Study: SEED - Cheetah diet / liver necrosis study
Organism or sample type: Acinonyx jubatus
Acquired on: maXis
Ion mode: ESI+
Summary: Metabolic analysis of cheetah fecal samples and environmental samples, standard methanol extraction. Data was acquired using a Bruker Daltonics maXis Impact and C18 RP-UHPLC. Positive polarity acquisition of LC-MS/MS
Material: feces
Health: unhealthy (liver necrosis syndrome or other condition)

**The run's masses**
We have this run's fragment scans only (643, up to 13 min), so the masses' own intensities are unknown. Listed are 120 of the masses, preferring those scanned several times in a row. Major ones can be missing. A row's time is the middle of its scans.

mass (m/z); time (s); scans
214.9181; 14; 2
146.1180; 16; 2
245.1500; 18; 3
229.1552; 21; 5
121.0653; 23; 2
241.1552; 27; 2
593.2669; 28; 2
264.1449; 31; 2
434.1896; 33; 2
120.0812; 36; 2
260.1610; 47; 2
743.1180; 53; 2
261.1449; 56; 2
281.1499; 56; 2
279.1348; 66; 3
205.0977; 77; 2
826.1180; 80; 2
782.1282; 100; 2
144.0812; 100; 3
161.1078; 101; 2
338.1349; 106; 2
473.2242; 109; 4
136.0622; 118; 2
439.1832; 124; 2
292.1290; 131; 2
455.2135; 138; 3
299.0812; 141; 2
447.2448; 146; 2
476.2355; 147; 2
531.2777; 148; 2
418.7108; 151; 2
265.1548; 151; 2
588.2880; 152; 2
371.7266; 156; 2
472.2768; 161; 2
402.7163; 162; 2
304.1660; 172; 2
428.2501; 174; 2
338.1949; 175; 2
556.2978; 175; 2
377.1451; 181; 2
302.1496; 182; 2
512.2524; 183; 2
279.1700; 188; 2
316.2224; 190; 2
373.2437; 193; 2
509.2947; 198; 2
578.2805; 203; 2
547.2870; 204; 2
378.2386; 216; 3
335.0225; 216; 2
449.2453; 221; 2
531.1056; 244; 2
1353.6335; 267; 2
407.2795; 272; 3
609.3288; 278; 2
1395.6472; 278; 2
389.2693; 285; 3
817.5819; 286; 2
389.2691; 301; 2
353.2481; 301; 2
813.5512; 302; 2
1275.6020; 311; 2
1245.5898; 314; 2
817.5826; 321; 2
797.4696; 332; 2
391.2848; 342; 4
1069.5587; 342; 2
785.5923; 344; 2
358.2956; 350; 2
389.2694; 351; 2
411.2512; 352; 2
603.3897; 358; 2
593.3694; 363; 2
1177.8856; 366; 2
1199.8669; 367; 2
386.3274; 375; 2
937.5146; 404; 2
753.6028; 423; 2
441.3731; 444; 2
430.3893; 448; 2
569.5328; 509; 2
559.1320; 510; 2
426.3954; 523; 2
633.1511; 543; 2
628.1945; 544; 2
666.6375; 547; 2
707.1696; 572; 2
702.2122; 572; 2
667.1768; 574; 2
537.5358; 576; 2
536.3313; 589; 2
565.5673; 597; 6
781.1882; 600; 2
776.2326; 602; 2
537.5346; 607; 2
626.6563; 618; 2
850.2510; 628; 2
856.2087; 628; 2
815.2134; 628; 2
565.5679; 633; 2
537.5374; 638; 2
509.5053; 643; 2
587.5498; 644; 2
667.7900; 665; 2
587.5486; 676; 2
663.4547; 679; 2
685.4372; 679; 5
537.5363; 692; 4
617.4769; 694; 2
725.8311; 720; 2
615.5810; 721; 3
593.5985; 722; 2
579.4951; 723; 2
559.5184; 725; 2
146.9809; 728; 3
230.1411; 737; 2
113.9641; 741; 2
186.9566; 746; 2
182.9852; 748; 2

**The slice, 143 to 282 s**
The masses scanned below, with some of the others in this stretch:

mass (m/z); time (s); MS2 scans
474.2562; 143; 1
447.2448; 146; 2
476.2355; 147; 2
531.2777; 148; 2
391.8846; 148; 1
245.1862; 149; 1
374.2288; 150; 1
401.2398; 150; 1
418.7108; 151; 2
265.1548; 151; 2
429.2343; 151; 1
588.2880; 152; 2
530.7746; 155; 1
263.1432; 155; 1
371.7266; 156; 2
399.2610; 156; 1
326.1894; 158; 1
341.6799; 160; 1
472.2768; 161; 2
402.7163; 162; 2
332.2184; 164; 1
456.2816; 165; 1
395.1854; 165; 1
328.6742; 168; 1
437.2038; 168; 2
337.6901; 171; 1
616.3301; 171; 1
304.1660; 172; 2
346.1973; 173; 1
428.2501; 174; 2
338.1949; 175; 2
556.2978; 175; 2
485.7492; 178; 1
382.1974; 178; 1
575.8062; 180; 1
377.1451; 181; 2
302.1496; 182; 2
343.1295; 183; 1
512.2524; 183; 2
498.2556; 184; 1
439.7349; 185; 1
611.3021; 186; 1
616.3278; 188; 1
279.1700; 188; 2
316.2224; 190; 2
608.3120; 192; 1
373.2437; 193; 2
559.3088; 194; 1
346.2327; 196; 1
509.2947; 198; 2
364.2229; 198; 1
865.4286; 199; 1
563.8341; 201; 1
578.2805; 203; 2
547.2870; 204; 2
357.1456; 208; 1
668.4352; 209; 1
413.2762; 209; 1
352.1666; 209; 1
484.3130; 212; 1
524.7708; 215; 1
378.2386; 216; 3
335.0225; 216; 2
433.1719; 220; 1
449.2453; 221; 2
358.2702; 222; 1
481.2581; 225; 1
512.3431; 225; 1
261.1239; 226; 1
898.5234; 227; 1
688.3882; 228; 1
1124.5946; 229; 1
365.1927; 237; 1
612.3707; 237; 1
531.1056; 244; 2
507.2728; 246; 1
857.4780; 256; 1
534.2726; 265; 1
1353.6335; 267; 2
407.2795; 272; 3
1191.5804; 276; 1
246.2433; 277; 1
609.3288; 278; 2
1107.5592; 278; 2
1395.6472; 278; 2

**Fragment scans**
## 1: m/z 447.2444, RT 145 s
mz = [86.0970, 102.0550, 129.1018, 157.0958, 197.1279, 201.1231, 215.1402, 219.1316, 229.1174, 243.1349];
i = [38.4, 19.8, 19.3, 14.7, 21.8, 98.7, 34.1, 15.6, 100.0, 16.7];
C19H35N4O8+; most likely C19H34N4O8 as [M+H]+. No structure assigned. Estimated probability 0.93. Likely class: Polypeptides.
Ranked candidates for C19H34N4O8 [M+H]+: 12% CC(C)CC(NC(=O)C(CCC(=O)O)NC(=O)C(N)C(C)C)C(=O)NC(CO)C(=O)O (in silico) | 5% CCC(C)C(NC(=O)C(CCC(=O)O)NC(=O)C(N)C(C)C)C(=O)NC(CO)C(=O)O (in silico) | 83% not listed
Peak assignments: 86.0970 = C5H12N+ | 102.0550 = C4H8NO2+ | 129.1018 = C6H13N2O+ | 201.1231 = C9H17N2O3+ | 215.1402 = C10H19N2O3+ | 243.1349 = C11H19N2O4+

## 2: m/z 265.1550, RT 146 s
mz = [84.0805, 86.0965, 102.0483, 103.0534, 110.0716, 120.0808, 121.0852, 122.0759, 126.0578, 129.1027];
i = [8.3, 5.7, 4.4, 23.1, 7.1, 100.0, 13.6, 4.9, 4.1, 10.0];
Likely Phenylalanylvaline, CC(C)C(NC(=O)C(N)Cc1ccccc1)C(=O)O or a close isomer (C14H20N2O3, [M+H]+). Estimated probability 0.89. Likely class: Carboxylic acids and derivatives.
Peak assignments: 84.0805 = C5H10N+ | 86.0965 = C5H12N+ | 120.0808 = C8H10N+ | 129.1027 = C6H13N2O+

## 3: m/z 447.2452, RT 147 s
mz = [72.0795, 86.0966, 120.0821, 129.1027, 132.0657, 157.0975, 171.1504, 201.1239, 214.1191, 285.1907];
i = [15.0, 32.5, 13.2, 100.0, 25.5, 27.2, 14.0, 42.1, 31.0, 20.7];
C19H35N4O8+; most likely C19H34N4O8 as [M+H]+. No structure assigned. A better scan would help confirm this. Estimated probability 0.91.
Ranked candidates for C19H34N4O8 [M+H]+: 11% CC(C)CC(NC(=O)C(CCC(=O)O)NC(=O)C(N)C(C)C)C(=O)NC(CO)C(=O)O (in silico) | 4% CCC(C)C(NC(=O)C(CCC(=O)O)NC(=O)C(N)C(C)C)C(=O)NC(CO)C(=O)O (in silico) | 85% not listed
Peak assignments: 86.0966 = C5H12N+ | 120.0821 = C8H10N+ | 129.1027 = C6H13N2O+ | 132.0657 = C5H10NO3+ | 157.0975 = C7H13N2O2+ | 171.1504 = C9H19N2O+ | 201.1239 = C9H17N2O3+ | 214.1191 = C9H16N3O3+

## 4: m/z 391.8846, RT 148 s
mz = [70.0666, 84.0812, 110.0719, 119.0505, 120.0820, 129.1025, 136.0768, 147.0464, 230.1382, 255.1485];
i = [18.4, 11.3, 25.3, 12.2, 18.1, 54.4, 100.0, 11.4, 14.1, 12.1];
Fragments with one fitting formula: 136.0768 C8H10NO+, 84.0812 C5H10N+. No confident formula. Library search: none.

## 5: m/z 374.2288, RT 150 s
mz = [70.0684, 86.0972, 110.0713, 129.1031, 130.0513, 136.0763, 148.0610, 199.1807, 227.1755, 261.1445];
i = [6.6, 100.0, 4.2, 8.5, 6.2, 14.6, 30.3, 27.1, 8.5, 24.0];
[M+H]+ of C17H31N3O6; a weak lead is Ile-Ile-Glu, CCC(C)C(N)C(=O)NC(C(=O)NC(CCC(=O)O)C(=O)O)C(C)CC or something close to it. Estimated probability 0.51.
Ranked candidates for C17H31N3O6 [M+H]+: 16% Ile-Ile-Glu, CCC(C)C(N)C(=O)NC(C(=O)NC(CCC(=O)O)C(=O)O)C(C)CC | 10% Leu-Leu-Glu, CC(C)CC(N)C(=O)NC(CC(C)C)C(=O)NC(CCC(=O)O)C(=O)O | 7% Ile-Leu-Glu, CCC(C)C(N)C(=O)NC(CC(C)C)C(=O)NC(CCC(=O)O)C(=O)O | 5% Leu-Ile-Glu, CCC(C)C(NC(=O)C(N)CC(C)C)C(=O)NC(CCC(=O)O)C(=O)O | 62% not listed
Peak assignments: 86.0972 = C5H12N+ | 110.0713 = C5H8N3+ | 129.1031 = C6H13N2O+ | 130.0513 = C5H8NO3+ | 136.0763 = C8H10NO+ | 148.0610 = C5H10NO4+ | 199.1807 = C11H23N2O+ | 227.1755 = C12H23N2O2+ | 261.1445 = C11H21N2O5+

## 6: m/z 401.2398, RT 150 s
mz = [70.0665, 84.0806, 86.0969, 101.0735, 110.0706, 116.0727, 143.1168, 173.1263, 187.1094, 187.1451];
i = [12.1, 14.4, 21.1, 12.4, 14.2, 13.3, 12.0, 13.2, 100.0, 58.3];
Best ion formula, uncertain: C18H33N4O6+.

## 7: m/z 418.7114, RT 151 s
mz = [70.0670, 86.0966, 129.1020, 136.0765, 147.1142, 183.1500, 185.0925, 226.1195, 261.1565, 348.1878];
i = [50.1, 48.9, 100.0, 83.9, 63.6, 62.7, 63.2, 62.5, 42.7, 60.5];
Fragments with one fitting formula: 136.0765 C8H10NO+, 86.0966 C5H12N+. No confident formula. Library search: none.

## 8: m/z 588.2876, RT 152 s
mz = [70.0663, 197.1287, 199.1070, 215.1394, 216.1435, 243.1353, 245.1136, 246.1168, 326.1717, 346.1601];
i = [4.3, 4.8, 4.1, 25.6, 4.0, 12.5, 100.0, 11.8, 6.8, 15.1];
C25H42N5O11+; most likely C25H41N5O11 as [M+H]+. No structure assigned. Estimated probability 0.97.
Ranked candidates for C25H41N5O11 [M+H]+: 13% CCC(C)C(NC(=O)C(N)CCC(=O)O)C(=O)NC(C(=O)N1CCCC1C(=O)NC(CCC(=O)O)C(=O)O)C(C)O (in silico) | 6% CC(C)CC(NC(=O)C(N)CCC(=O)O)C(=O)NC(C(=O)N1CCCC1C(=O)NC(CCC(=O)O)C(=O)O)C(C)O (in silico) | 81% not listed
Peak assignments: 70.0663 = C4H8N+ | 197.1287 = C10H17N2O2+ | 215.1394 = C10H19N2O3+ | 243.1353 = C11H19N2O4+ | 245.1136 = C10H17N2O5+ | 326.1717 = C15H24N3O5+

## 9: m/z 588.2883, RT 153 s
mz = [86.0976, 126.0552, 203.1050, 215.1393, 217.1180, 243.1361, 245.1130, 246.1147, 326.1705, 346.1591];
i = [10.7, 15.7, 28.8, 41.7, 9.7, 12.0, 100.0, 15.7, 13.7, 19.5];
C25H42N5O11+; most likely C25H41N5O11 as [M+H]+. No structure assigned. Estimated probability 0.76.
Ranked candidates for C25H41N5O11 [M+H]+: 12% CC(C)CC(N)C(=O)NC(CCC(=O)O)C(=O)NC(C(=O)NC(CCC(=O)O)C(=O)N1CCCC1C(=O)O)C(C)O (in silico) | 3% CC(C)CC(N)C(=O)N1CCCC1C(=O)NC(CCC(=O)O)C(=O)NC(C(=O)NC(CCC(=O)O)C(=O)O)C(C)O | 3% CC(C)CC(NC(=O)C(CCC(=O)O)NC(=O)C(NC(=O)C1CCCN1C(=O)C(N)CCC(=O)O)C(C)O)C(=O)O | 82% not listed
Peak assignments: 86.0976 = C5H12N+ | 126.0552 = C6H8NO2+ | 203.1050 = C11H13N3O+• | 215.1393 = C10H19N2O3+ | 245.1130 = C10H17N2O5+ | 326.1705 = C15H24N3O5+ | 346.1591 = C9H24N5O9+

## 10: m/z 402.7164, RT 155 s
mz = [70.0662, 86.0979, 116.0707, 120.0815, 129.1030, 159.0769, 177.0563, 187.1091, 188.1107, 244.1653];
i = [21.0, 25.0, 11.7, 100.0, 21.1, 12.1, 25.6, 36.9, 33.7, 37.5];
Fragments with one fitting formula: 159.0769 C6H11N2O3+, 129.1030 C6H13N2O+, 120.0815 C8H10N+, 116.0707 C5H10NO2+. No confident formula. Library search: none.

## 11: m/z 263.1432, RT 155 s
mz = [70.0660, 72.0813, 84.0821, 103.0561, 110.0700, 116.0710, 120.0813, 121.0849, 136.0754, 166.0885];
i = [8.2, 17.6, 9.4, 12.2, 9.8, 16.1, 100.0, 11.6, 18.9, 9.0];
Fragments with one fitting formula: 116.0710 C5H10NO2+, 72.0813 C4H10N+, 70.0660 C4H8N+. No confident formula. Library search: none.

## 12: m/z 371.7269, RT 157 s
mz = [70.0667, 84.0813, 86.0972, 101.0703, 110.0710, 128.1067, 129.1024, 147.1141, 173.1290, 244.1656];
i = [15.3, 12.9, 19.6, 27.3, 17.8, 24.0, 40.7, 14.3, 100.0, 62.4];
Fragments with one fitting formula: 110.0710 C5H8N3+, 86.0972 C5H12N+, 84.0813 C5H10N+. No confident formula. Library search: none.

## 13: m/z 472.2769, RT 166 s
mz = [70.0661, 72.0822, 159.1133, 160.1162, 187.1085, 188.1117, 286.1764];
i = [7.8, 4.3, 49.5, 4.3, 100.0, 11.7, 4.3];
Best ion formula, uncertain: C21H38N5O7+. Estimated probability 0.53.
Peak assignments: 70.0661 = C4H8N+ | 159.1133 = C7H15N2O2+ | 187.1085 = C8H15N2O3+ | 286.1764 = C13H24N3O4+

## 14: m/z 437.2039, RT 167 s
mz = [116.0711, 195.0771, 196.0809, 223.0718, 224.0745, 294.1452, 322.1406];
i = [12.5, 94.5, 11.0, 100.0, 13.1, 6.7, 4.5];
Best ion formula, uncertain: C20H29N4O7+. Estimated probability 0.58.
Peak assignments: 116.0711 = C5H10NO2+ | 195.0771 = C9H11N2O3+ | 223.0718 = C10H11N2O4+ | 294.1452 = C14H20N3O4+ | 322.1406 = C15H20N3O5+

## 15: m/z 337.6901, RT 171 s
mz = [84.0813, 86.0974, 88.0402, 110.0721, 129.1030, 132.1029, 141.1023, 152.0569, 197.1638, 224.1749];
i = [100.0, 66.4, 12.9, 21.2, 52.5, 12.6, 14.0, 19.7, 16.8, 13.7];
Fragments with one fitting formula: 132.1029 C6H14NO2+, 129.1030 C6H13N2O+, 88.0402 C3H6NO2+, 86.0974 C5H12N+, 84.0813 C5H10N+. No confident formula. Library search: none.

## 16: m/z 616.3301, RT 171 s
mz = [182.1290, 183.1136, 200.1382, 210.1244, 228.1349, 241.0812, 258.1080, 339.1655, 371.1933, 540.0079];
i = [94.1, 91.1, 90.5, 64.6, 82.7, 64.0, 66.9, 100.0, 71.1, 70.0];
C26H46N7O10+; most likely C26H45N7O10 as [M+H]+. No structure assigned. Estimated probability 0.87.
Ranked candidates for C26H45N7O10 [M+H]+: 14% CC(C)CC(NC(=O)C(CCC(=O)O)NC(=O)C(CCC(N)=O)NC(=O)C(NC(=O)C(N)CCC(N)=O)C(C)C)C(=O)O (in silico) | 4% CCC(C)C(NC(=O)C(CCC(=O)O)NC(=O)C(CCC(N)=O)NC(=O)C(NC(=O)C(N)CCC(N)=O)C(C)C)C(=O)O (in silico) | 82% not listed
Peak assignments: 182.1290 = C9H16N3O+ | 183.1136 = C9H15N2O2+ | 210.1244 = C10H16N3O2+ | 228.1349 = C10H18N3O3+ | 339.1655 = C14H27O9+

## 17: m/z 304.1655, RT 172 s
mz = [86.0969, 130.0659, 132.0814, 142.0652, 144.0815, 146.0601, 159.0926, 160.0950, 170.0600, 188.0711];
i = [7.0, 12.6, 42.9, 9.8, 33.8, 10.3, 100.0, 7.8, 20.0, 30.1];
Likely tryptophylvaline, CC(C)C(NC(=O)C(N)Cc1c[nH]c2ccccc12)C(=O)O or a close isomer (C16H21N3O3, [M+H]+). Estimated probability 0.71.
Peak assignments: 86.0969 = C5H12N+ | 130.0659 = C9H8N+ | 132.0814 = C9H10N+ | 142.0652 = C10H8N+ | 144.0815 = C10H10N+ | 146.0601 = C9H8NO+ | 159.0926 = C10H11N2+ | 170.0600 = C11H8NO+ | 188.0711 = C11H10NO2+

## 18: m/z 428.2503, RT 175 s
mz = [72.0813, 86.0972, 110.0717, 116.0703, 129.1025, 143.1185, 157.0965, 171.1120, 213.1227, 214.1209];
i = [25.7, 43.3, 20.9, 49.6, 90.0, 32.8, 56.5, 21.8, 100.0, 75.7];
[M+H]+ of C19H33N5O6; a weak lead is CC(C)C(NC(=O)CN)C(=O)NCC(=O)NC(C(=O)N1CCCC1C(=O)O)C(C)C or something close to it. Estimated probability 0.57. Likely class: Polypeptides.
Peak assignments: 72.0813 = C4H10N+ | 86.0972 = C5H12N+ | 110.0717 = C5H8N3+ | 116.0703 = C5H10NO2+ | 129.1025 = C6H13N2O+ | 143.1185 = C7H15N2O+ | 213.1227 = C8H15N5O2+•

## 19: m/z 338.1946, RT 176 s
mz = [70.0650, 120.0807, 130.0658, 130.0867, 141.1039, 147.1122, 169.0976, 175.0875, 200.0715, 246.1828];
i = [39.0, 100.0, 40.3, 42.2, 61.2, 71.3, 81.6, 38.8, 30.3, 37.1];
Fragments with one fitting formula: 130.0867 C6H12NO2+, 130.0658 C9H8N+, 120.0807 C8H10N+, 70.0650 C4H8N+. No confident formula. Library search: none.

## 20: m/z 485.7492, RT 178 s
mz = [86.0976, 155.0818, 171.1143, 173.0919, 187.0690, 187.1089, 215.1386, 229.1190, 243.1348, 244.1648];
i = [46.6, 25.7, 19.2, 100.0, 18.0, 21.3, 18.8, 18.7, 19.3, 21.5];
Fragments with one fitting formula: 173.0919 C7H13N2O3+. No confident formula. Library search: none.

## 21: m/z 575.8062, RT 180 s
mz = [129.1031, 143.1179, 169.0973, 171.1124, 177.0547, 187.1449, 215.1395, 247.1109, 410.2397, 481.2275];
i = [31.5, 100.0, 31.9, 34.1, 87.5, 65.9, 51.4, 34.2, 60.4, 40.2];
Fragments with one fitting formula: 129.1031 C6H13N2O+. No confident formula. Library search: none.

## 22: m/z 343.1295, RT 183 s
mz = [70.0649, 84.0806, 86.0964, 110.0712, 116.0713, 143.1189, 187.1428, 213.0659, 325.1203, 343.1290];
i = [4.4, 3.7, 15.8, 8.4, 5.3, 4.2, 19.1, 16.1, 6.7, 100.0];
Losses from the precursor: H2O to 325.1203. Fragments with one fitting formula: 143.1189 C7H15N2O+, 116.0713 C5H10NO2+, 110.0712 C5H8N3+, 86.0964 C5H12N+, 84.0806 C5H10N+, 70.0649 C4H8N+. No confident formula. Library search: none.

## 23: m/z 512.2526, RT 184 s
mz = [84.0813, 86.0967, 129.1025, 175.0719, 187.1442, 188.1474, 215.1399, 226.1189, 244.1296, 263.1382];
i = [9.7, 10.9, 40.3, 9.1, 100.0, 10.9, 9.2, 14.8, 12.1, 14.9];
Fragments with one fitting formula: 86.0967 C5H12N+, 84.0813 C5H10N+. No confident formula. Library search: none.

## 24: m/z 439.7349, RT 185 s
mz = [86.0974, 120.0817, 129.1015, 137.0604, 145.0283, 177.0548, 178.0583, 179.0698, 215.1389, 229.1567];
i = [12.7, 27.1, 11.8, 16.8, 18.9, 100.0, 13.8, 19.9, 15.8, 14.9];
Fragments with one fitting formula: 120.0817 C8H10N+, 86.0974 C5H12N+. No confident formula. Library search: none.

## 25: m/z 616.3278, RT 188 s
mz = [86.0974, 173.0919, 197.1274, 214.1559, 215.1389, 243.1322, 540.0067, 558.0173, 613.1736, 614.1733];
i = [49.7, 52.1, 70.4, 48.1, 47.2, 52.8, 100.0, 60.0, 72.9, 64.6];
C26H46N7O10+; most likely C26H45N7O10 as [M+H]+. No structure assigned. A better scan would help confirm this. Estimated probability 0.78.
Peak assignments: 86.0974 = C5H12N+ | 173.0919 = C7H13N2O3+ | 197.1274 = C8H15N5O+• | 214.1559 = C10H20N3O2+ | 215.1389 = C10H19N2O3+ | 243.1322 = C9H17N5O3+•

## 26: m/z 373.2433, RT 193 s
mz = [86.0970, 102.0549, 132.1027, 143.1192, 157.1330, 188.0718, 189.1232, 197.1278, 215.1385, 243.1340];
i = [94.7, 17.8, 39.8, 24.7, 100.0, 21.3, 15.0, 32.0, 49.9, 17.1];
C17H33N4O5+; most likely C17H32N4O5 as [M+H]+. No structure assigned. Estimated probability 0.94.
Peak assignments: 86.0970 = C5H12N+ | 102.0549 = C4H8NO2+ | 132.1027 = C6H14NO2+ | 143.1192 = C7H15N2O+ | 188.0718 = C11H10NO2+ | 189.1232 = C8H17N2O3+ | 243.1340 = C11H19N2O4+

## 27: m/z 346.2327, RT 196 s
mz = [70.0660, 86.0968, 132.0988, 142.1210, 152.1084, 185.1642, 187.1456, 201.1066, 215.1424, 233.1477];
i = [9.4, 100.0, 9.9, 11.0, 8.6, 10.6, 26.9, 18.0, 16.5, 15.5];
C16H32N3O5+; most likely C16H31N3O5 as [M+H]+. No structure assigned. A better scan would help confirm this. Estimated probability 0.86.
Peak assignments: 70.0660 = C4H8N+ | 86.0968 = C5H12N+ | 152.1084 = C9H14NO+ | 187.1456 = C9H19N2O2+ | 215.1424 = C13H17N3+•

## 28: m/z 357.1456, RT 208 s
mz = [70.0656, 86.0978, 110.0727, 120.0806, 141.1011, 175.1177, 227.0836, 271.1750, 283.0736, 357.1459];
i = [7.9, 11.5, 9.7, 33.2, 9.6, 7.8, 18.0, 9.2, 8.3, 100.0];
Fragments with one fitting formula: 120.0806 C8H10N+, 70.0656 C4H8N+. No confident formula. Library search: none.

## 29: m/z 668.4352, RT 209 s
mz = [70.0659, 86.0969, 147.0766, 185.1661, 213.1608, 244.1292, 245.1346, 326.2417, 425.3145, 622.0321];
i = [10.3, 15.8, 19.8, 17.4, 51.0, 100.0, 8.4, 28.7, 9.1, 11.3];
C32H58N7O8+; most likely C32H57N7O8 as [M+H]+. No structure assigned. Estimated probability 0.88.
Peak assignments: 70.0659 = C4H8N+ | 86.0969 = C5H12N+ | 147.0766 = C5H11N2O3+ | 185.1661 = C10H21N2O+ | 213.1608 = C11H21N2O2+ | 244.1292 = C10H18N3O4+ | 326.2417 = C12H32N5O5+ | 425.3145 = C22H41N4O4+

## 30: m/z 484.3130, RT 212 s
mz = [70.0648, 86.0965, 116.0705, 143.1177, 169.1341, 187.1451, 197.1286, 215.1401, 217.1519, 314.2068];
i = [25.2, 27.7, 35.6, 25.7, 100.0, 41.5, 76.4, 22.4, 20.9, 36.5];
Best ion formula, uncertain: C23H42N5O6+. Estimated probability 0.59.
Ranked candidates for C23H41N5O6 [M+H]+: 10% CCC(C)C1NC(=O)C(C(C)C)NC(=O)C(C(C)O)N(C)C(=O)C(C(C)C)NC(=O)CNC1=O (in silico) | 90% not listed
Peak assignments: 70.0648 = C4H8N+ | 86.0965 = C5H12N+ | 116.0705 = C5H10NO2+ | 143.1177 = C7H15N2O+ | 169.1341 = C9H17N2O+ | 187.1451 = C9H19N2O2+ | 197.1286 = C10H17N2O2+ | 215.1401 = C10H19N2O3+ | 314.2068 = C15H28N3O4+

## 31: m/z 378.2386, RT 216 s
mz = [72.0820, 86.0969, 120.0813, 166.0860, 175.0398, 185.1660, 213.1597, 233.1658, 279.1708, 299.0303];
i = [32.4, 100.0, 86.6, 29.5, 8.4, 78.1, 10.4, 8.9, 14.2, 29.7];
C20H32N3O4+; most likely C20H31N3O4 as [M+H]+. No structure assigned. Estimated probability 0.97. Likely class: Polypeptides.
Ranked candidates for C20H31N3O4 [M+H]+: 19% Val-Leu-Phe, CC(C)CC(NC(=O)C(N)C(C)C)C(=O)NC(Cc1ccccc1)C(=O)O | 8% Val-Ile-Phe, CCC(C)C(NC(=O)C(N)C(C)C)C(=O)NC(Cc1ccccc1)C(=O)O | 73% not listed
Peak assignments: 72.0820 = C4H10N+ | 86.0969 = C5H12N+ | 120.0813 = C8H10N+ | 166.0860 = C9H12NO2+ | 175.0398 = C10H7O3+ | 185.1660 = C10H21N2O+ | 213.1597 = C11H21N2O2+ | 233.1658 = C14H21N2O+ | 279.1708 = C15H23N2O3+ loss of C5H9NO

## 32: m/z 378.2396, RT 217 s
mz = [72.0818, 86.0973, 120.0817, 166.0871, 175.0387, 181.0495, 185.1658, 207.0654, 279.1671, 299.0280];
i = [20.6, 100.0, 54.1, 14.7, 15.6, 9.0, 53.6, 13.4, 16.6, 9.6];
C20H32N3O4+; most likely C20H31N3O4 as [M+H]+. No structure assigned. Estimated probability 0.95.
Ranked candidates for C20H31N3O4 [M+H]+: 19% Val-Leu-Phe, CC(C)CC(NC(=O)C(N)C(C)C)C(=O)NC(Cc1ccccc1)C(=O)O | 8% Val-Ile-Phe, CCC(C)C(NC(=O)C(N)C(C)C)C(=O)NC(Cc1ccccc1)C(=O)O | 73% not listed
Peak assignments: 72.0818 = C4H10N+ | 86.0973 = C5H12N+ | 120.0817 = C8H10N+ | 166.0871 = C9H12NO2+ | 175.0387 = C10H7O3+ | 181.0495 = C9H9O4+ | 185.1658 = C10H21N2O+ | 207.0654 = C11H11O4+

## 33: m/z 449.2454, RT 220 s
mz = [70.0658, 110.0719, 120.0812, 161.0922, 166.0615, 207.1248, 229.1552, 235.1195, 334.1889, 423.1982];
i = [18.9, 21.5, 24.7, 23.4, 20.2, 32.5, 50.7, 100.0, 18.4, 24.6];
Reads as magnesium adduct ion (MgC17H37N4O8+). Estimated probability 0.81.

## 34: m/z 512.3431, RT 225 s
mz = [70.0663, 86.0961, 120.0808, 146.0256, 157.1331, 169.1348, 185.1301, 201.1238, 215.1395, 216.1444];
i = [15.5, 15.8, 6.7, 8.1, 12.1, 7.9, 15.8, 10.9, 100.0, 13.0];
C25H46N5O6+; most likely C25H45N5O6 as [M+H]+. No structure assigned. Estimated probability 0.71.
Ranked candidates for C25H45N5O6 [M+H]+: 4% CCC(C)C(NC(=O)C(C)N)C(=O)NC(CC(C)C)C(=O)N1CCCC1C(=O)NC(C(=O)O)C(C)C (in silico) | 4% CC(C)CC(NC(=O)C(C)N)C(=O)NC(CC(C)C)C(=O)N1CCCC1C(=O)NC(C(=O)O)C(C)C (in silico) | 3% CCC(C)C(NC(=O)C(C)N)C(=O)NC(C(=O)N1CCCC1C(=O)NC(C(=O)O)C(C)C)C(C)CC (in silico) | 89% not listed
Peak assignments: 70.0663 = C4H8N+ | 86.0961 = C5H12N+ | 120.0808 = C8H10N+ | 157.1331 = C8H17N2O+ | 169.1348 = C9H17N2O+ | 201.1238 = C9H17N2O3+ | 215.1395 = C10H19N2O3+

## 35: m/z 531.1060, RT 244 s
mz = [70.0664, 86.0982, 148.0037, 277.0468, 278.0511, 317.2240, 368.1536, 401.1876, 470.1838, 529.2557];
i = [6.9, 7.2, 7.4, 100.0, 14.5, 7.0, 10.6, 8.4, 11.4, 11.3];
The ion is C30H20NaO8+. A better scan would help confirm this. Estimated probability 0.97.
Peak assignments: 277.0468 = C15H10NaO4+

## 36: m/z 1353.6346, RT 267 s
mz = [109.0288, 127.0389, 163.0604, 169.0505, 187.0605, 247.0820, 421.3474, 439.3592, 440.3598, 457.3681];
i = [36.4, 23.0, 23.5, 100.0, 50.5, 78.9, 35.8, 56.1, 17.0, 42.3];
C63H101O31+; most likely C63H100O31 as [M+H]+. No structure assigned. Estimated probability 0.89.
Ranked candidates for C63H100O31 [M+H]+: 7% CC(=O)OCC1OC(OC2C(O)COC(OC3C(O)C(C)(C)CC4C5=CCC6C7(C)CCC(OC8OC(C(=O)O)C(O)C(O)C8OC8OC(CO)C(O)C(O)C8OC8OC(CO)C(O)C(O)C8O)C(C)(CO)C7CCC6(C)C5(C)CCC43C)C2O)C(O)C(O)C1OC(C)=O (in silico) | 5% CC(=O)OCC1OC(OC2C(O)COC(OC3C(O)C(C)(C)CC4C5=CCC6C7(C)CCC(OC8OC(C(=O)O)C(O)C(O)C8OC8OC(CO)C(O)C(O)C8OC8OC(CO)C(O)C(O)C8O)C(C)(CO)C7CCC6(C)C5(C)CCC43C)C2O)C(O)C(OC(C)=O)C1O (in silico) | 88% not listed
Peak assignments: 109.0288 = C6H5O2+ | 127.0389 = C6H7O3+ | 163.0604 = C6H11O5+ | 169.0505 = C8H9O4+ | 187.0605 = C8H11O5+ | 247.0820 = C10H15O7+ | 421.3474 = C30H45O+ | 439.3592 = C30H47O2+ | 457.3681 = C30H49O3+

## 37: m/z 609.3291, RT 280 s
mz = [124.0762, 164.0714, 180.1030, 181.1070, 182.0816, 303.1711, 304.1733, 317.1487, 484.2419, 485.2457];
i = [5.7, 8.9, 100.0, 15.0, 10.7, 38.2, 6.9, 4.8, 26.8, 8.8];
C33H45N4O7+; most likely C33H44N4O7 as [M+H]+. No structure assigned. Estimated probability 0.86. Likely class: Tetrapyrroles and derivatives.
Peak assignments: 124.0762 = C7H10NO+ | 164.0714 = C9H10NO2+ | 180.1030 = C10H14NO2+ | 182.0816 = C9H12NO3+ | 303.1711 = C17H23N2O3+

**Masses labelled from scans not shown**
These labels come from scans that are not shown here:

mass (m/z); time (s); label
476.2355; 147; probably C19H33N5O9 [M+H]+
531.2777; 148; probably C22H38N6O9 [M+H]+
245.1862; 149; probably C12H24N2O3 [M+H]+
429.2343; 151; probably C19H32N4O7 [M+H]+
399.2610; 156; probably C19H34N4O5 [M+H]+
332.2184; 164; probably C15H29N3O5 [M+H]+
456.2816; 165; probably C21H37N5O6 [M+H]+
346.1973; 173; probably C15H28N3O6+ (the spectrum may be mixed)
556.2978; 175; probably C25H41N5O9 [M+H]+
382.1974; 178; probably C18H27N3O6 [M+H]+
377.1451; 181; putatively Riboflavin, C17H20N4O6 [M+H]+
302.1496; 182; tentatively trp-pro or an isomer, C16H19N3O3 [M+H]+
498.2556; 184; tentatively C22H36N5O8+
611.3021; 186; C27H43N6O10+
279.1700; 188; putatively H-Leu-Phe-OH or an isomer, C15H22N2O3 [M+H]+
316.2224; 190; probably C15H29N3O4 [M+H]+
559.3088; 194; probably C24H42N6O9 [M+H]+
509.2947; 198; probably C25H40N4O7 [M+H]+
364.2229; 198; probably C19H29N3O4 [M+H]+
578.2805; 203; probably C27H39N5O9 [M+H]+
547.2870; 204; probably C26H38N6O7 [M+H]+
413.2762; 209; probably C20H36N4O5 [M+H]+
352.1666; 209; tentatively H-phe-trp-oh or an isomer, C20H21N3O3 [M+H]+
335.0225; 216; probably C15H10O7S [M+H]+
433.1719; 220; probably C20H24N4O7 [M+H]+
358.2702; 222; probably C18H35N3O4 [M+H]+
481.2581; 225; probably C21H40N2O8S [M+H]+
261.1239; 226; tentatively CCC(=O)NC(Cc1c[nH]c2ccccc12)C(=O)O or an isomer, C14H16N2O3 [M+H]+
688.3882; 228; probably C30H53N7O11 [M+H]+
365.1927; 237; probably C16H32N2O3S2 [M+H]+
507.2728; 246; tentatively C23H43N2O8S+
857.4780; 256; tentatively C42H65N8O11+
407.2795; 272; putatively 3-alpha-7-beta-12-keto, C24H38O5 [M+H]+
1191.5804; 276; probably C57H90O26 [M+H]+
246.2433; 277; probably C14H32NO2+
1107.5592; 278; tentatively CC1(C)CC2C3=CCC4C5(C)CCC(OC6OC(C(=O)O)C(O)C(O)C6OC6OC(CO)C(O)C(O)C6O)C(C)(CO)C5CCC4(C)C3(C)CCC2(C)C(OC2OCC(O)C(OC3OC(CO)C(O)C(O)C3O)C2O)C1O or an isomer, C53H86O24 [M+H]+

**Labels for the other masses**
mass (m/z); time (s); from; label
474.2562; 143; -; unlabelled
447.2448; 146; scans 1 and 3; probably C19H34N4O8 [M+H]+
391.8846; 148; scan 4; unlabelled
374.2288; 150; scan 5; tentatively Ile-Ile-Glu or an isomer, C17H31N3O6 [M+H]+
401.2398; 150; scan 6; tentatively C18H33N4O6+
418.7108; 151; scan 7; unlabelled
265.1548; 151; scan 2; likely Phenylalanylvaline or an isomer, C14H20N2O3 [M+H]+
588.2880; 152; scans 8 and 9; probably C25H41N5O11 [M+H]+
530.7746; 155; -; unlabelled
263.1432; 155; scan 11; unlabelled
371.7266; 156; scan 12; unlabelled
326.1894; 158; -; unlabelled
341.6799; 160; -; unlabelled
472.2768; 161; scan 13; tentatively C21H38N5O7+
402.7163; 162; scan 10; unlabelled
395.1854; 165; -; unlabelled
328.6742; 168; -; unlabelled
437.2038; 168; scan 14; tentatively C20H29N4O7+
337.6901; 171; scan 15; unlabelled
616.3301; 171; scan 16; probably C26H45N7O10 [M+H]+
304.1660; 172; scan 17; likely tryptophylvaline or an isomer, C16H21N3O3 [M+H]+
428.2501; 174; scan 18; tentatively CC(C)C(NC(=O)CN)C(=O)NCC(=O)NC(C(=O)N1CCCC1C(=O)O)C(C)C or an isomer, C19H33N5O6 [M+H]+
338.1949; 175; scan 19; unlabelled
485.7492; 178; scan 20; unlabelled
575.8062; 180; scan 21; unlabelled
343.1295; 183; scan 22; unlabelled
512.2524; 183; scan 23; unlabelled
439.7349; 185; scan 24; unlabelled
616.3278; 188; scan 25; probably C26H45N7O10 [M+H]+
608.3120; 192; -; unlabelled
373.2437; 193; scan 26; probably C17H32N4O5 [M+H]+
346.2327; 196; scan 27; probably C16H31N3O5 [M+H]+
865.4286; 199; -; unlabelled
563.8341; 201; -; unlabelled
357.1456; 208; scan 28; unlabelled
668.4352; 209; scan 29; probably C32H57N7O8 [M+H]+
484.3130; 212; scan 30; tentatively C23H42N5O6+
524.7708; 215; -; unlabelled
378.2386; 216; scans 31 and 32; probably C20H31N3O4 [M+H]+
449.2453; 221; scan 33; probably a magnesium adduct ion
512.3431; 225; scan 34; probably C25H45N5O6 [M+H]+
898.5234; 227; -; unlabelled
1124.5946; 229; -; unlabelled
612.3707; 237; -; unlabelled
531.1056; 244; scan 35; probably C30H20NaO8+
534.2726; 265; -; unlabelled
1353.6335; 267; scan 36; probably C63H100O31 [M+H]+
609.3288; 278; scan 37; probably C33H44N4O7 [M+H]+
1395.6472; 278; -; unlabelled